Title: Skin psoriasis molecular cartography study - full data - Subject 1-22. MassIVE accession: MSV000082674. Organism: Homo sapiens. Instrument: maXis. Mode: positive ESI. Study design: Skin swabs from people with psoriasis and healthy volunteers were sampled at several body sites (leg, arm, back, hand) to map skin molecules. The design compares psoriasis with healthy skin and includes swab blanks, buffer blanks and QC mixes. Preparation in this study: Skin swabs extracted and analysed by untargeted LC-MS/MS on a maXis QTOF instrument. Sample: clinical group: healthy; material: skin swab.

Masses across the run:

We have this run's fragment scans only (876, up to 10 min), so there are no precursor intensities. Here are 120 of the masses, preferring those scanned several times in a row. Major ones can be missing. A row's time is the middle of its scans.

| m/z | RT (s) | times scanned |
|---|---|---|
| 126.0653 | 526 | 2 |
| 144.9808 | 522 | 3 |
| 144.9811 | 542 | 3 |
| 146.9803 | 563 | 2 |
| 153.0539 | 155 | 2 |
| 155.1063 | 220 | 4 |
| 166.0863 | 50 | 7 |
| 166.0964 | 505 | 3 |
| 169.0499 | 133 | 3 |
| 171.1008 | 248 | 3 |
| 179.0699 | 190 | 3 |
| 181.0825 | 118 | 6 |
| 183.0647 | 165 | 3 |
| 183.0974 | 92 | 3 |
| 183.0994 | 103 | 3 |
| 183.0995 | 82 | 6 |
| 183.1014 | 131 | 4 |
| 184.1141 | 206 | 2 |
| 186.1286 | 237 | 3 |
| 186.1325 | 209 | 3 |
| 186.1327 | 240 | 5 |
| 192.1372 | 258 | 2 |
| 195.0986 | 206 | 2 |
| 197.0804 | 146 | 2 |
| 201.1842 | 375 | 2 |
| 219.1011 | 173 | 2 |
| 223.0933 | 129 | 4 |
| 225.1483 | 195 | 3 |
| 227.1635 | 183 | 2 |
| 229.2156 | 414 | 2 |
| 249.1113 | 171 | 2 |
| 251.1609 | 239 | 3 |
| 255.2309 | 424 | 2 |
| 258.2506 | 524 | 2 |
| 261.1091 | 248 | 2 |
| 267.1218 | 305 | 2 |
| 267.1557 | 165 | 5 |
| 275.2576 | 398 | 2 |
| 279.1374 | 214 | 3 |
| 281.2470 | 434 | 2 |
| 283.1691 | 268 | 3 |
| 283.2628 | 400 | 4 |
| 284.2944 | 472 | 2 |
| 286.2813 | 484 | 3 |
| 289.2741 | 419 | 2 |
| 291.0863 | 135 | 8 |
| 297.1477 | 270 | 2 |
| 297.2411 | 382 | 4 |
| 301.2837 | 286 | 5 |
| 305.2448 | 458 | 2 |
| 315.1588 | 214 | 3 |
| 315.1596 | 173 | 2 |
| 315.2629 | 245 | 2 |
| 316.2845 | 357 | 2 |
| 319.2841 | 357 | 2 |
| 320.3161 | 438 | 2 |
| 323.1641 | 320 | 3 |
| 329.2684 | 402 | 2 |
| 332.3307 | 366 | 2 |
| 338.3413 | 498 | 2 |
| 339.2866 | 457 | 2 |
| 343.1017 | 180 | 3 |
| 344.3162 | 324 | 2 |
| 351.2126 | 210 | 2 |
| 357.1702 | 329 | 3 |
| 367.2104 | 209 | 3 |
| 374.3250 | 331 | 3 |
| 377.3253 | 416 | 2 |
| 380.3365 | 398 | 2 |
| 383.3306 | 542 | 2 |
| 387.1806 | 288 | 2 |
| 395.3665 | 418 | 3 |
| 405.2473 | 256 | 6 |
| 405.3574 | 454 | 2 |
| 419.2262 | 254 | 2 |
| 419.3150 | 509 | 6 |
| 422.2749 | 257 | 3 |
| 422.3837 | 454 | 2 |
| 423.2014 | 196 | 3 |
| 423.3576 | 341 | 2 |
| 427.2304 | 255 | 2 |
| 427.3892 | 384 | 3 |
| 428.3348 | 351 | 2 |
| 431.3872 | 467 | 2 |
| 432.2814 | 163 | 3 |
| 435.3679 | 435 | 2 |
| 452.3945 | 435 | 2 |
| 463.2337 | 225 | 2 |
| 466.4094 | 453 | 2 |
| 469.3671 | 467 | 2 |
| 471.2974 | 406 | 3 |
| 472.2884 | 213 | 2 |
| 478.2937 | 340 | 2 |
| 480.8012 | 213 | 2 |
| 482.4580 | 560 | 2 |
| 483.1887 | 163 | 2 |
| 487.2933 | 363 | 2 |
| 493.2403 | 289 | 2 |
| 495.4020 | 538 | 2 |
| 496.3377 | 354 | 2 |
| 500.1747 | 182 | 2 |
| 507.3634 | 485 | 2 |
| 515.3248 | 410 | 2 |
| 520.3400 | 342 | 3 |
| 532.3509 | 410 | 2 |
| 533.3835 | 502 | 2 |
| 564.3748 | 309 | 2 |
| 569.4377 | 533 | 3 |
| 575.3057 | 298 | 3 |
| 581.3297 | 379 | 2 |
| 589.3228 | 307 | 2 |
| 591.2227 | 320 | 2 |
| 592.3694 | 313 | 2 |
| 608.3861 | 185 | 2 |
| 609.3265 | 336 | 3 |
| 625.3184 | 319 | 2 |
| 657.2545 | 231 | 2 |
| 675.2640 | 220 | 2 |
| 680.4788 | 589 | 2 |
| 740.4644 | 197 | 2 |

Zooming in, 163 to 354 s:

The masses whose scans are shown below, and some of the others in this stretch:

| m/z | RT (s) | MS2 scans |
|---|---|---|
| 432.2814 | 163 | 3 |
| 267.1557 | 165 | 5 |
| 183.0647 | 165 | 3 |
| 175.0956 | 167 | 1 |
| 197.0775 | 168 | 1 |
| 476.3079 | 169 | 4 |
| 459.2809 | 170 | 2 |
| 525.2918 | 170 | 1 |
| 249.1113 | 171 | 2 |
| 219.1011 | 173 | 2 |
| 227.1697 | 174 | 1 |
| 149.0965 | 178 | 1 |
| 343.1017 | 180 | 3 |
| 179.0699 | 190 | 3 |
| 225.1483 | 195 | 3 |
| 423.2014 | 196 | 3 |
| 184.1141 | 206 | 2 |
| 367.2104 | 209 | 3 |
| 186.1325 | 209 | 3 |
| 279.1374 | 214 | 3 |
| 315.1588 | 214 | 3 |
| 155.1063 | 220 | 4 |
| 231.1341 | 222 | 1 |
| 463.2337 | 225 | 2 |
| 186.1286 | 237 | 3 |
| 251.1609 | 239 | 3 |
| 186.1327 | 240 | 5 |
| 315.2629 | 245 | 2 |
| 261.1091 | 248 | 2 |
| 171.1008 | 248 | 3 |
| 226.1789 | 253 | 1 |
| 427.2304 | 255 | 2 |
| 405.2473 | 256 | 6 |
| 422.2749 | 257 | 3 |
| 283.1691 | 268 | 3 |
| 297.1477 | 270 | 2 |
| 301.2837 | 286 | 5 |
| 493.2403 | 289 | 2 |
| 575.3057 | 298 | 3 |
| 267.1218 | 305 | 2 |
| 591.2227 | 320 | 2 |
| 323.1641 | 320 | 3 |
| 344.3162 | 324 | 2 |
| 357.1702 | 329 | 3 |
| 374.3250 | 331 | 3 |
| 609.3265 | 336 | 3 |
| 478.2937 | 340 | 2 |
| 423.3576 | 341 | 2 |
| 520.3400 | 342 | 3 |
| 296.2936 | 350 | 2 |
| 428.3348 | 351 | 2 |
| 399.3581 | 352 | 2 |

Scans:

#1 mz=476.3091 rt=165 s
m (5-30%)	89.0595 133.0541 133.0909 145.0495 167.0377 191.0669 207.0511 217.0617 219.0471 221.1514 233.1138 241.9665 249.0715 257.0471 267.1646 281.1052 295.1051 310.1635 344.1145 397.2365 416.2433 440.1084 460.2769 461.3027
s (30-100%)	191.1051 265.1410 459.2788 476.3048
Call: Best ion formula, uncertain: C20H46NO11+. A better scan would help confirm this.

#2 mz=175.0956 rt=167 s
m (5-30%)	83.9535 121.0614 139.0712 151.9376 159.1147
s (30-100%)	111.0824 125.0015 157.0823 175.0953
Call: C8H15O4+; most likely C8H14O4 as [M+H]+. No structure assigned.

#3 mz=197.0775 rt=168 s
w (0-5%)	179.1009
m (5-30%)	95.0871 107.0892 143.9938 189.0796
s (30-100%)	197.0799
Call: Elutes with scan 2, and together they fit one molecule, C8H14O4, as [M+H]+ there and [M+Na]+ here. So this ion is probably C8H14NaO4+.

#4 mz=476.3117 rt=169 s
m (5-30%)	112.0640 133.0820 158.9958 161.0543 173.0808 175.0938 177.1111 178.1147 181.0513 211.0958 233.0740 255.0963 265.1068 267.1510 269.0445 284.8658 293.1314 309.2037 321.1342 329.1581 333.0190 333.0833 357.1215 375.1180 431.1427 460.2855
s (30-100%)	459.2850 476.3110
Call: Best ion formula, uncertain: C26H42N3O5+. Estimated probability 0.61.
Peak assignments: m/z 161.0543 C5H9N2O4+; m/z 173.0808 C8H13O4+; m/z 181.0513 C12H7NO+•; m/z 211.0958 C11H15O4+; m/z 255.0963 C11H15N2O5+; m/z 265.1068 C14H17O5+; m/z 459.2850 C26H39N2O5+ (loss of NH3); m/z 476.3110 C26H42N3O5+ precursor

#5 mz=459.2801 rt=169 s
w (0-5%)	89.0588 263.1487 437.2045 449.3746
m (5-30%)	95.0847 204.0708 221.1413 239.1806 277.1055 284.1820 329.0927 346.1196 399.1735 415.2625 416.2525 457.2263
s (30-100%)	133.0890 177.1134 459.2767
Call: Composition C20H43O11+; not identified further.

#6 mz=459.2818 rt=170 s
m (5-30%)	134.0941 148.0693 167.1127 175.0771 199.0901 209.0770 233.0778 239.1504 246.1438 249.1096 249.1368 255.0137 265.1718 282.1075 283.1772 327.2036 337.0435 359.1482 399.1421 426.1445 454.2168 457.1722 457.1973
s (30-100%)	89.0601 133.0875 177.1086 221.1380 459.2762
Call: Composition C20H43O11+; not identified further. Much of the strong signal is not assigned to this ion.

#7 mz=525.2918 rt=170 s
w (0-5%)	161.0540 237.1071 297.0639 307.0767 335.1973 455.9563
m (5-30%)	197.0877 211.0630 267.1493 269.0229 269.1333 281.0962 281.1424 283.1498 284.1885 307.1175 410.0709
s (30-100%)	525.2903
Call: Best ion formula, uncertain: C22H46NaO12+. Another ion of the same compound would help confirm this.

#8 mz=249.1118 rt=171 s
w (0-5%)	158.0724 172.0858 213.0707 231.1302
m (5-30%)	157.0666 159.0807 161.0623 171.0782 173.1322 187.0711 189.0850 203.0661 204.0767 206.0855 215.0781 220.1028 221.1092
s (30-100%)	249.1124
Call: Best ion formula, uncertain: C14H17O4+. A better scan would help confirm this.

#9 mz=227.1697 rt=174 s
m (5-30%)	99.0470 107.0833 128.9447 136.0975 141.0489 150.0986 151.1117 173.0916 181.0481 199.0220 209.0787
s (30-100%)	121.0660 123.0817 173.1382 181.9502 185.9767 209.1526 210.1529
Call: Mass differences fit 3 H2O to 173.1382. No confident formula. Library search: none.

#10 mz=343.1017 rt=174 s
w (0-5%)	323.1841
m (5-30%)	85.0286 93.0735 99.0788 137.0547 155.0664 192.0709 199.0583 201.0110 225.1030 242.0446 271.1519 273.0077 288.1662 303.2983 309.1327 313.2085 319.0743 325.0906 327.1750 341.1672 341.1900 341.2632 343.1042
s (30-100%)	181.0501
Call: Best ion formula, uncertain: C15H19O9+.

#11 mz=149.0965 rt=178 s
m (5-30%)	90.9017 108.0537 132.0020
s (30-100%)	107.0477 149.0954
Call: Best ion formula, uncertain: C10H13O+. A better scan would help confirm this.

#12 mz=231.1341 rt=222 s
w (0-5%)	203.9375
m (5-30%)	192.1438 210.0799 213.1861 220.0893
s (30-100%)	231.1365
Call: Composition C13H20NaO2+; not identified further. Another ion of the same compound would help confirm this.

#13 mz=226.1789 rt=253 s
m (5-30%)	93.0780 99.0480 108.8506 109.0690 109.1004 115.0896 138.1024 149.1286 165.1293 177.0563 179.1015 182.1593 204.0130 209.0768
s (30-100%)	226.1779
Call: Best ion formula, uncertain: C13H24NO2+. A better scan would help confirm this. Much of the strong signal is not assigned to this ion.

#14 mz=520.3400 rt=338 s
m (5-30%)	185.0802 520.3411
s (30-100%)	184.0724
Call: Tentatively the lipid LPC 18:2 (C26H50NO7P, [M+H]+). Estimated probability 0.58.
Peak assignments: m/z 184.0724 C5H15NO4P+; m/z 185.0802 C9H13O4+; m/z 520.3411 C26H51NO7P+ precursor

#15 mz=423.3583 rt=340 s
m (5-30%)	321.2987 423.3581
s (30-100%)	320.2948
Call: [M+H]+ of C25H46N2O3; a weak lead is CCCCCC=CCC=CCCCCCCCC(=O)NCCC[N+](C)(C)CC(=O)[O-] or something close to it. Estimated probability 0.55.
Peak assignments: m/z 320.2948 C21H38NO+; m/z 423.3581 C25H47N2O3+ precursor

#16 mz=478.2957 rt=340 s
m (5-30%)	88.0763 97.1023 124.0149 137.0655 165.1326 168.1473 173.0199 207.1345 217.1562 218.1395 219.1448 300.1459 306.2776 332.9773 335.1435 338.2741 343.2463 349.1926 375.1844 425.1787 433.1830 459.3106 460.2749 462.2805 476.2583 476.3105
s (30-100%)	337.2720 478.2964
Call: Tentatively the lipid LPE 18:2 (C23H44NO7P, [M+H]+). A better scan would help confirm this. Estimated probability 0.65.
Peak assignments: m/z 88.0763 C4H10NO+; m/z 97.1023 C7H13+; m/z 124.0149 C2H7NO3P+; m/z 173.0199 C3H10O6P+; m/z 218.1395 C10H20NO4+; m/z 306.2776 C20H36NO+; m/z 337.2720 C21H37O3+; m/z 349.1926 C20H30O3P+; m/z 478.2964 C23H45NO7P+ precursor

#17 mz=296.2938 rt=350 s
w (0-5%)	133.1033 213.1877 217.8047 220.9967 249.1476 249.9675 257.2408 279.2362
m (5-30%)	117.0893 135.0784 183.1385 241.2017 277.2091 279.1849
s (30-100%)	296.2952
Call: Best ion formula, uncertain: C19H38NO+. A better scan would help confirm this.

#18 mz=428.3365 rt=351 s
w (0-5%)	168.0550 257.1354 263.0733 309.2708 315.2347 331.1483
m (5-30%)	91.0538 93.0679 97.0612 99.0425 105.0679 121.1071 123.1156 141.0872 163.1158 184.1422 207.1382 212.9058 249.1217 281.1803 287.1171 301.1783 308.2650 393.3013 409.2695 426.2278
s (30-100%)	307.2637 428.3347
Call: Mass differences fit H2O + NH3 to 393.3013. Small ions: 91.0538 C7H7+. No confident formula. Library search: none.

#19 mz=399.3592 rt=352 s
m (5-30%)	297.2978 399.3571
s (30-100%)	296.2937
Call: Likely pendecamaine, CCCCCCCCCCCCCCCC(=O)NCCC[N+](C)(C)CC(=O)[O-] or a close isomer (C23H46N2O3, [M+H]+). Estimated probability 0.81. Class: Carboxylic acids and derivatives.
Peak assignments: m/z 296.2937 C19H38NO+; m/z 399.3571 C23H47N2O3+ precursor

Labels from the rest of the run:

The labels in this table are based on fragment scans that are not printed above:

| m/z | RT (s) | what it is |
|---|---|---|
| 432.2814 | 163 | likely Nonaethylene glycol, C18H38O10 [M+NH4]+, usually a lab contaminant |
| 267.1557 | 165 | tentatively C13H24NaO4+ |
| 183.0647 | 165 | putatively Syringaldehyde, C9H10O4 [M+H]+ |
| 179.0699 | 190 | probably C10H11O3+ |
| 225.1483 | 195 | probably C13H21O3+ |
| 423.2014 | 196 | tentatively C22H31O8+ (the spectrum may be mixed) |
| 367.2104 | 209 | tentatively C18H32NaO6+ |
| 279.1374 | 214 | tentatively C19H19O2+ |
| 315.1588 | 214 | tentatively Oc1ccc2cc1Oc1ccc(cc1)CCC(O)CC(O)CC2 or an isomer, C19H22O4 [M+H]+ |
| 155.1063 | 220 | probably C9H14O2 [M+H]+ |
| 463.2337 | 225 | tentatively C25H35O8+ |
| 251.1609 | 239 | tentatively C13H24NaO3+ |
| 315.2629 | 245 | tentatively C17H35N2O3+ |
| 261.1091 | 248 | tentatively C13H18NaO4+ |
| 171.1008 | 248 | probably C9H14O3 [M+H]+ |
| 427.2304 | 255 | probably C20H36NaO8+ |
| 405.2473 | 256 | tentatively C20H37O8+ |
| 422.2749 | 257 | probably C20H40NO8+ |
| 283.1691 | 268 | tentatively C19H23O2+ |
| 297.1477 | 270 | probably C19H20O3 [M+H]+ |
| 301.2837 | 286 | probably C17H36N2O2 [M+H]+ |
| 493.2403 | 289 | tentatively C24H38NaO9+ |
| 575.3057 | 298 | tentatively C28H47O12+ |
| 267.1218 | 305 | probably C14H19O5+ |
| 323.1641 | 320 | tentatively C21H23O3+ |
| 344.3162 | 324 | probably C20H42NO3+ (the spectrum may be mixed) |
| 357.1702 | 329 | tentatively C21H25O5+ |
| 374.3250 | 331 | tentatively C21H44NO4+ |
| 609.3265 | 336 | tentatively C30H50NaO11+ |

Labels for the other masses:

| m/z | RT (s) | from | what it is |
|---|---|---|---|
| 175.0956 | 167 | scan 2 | probably C8H14O4 [M+H]+ |
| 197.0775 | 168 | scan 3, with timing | probably [M+Na]+ of the molecule that gives 175.0956 (C8H14O4) |
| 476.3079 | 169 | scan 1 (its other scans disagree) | tentatively C20H46NO11+ |
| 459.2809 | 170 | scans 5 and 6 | probably C20H43O11+ |
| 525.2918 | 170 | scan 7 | tentatively C22H46NaO12+ |
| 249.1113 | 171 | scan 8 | tentatively C14H17O4+ |
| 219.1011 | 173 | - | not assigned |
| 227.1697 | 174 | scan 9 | not assigned |
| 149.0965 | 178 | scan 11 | tentatively C10H13O+ |
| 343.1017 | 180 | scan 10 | tentatively C15H19O9+ |
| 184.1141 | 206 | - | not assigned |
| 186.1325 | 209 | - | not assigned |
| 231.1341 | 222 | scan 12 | probably C13H20NaO2+ |
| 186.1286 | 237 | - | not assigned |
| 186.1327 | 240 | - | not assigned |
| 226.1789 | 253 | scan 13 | tentatively C13H24NO2+ (the spectrum may be mixed) |
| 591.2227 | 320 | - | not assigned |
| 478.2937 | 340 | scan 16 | tentatively LPE 18:2, C23H44NO7P [M+H]+ |
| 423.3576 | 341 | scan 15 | tentatively CCCCCC=CCC=CCCCCCCCC(=O)NCCC[N+](C)(C)CC(=O)[O-] or an isomer, C25H46N2O3 [M+H]+ |
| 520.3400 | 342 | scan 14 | tentatively LPC 18:2, C26H50NO7P [M+H]+ |
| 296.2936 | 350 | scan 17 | tentatively C19H38NO+ |
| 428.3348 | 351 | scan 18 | not assigned |
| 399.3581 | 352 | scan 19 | likely pendecamaine or an isomer, C23H46N2O3 [M+H]+, usually a lab contaminant |

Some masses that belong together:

- At 167 s, 2 masses probably come from one molecule, C8H14O4: 175.0956 [M+H]+ and 197.0775 [M+Na]+.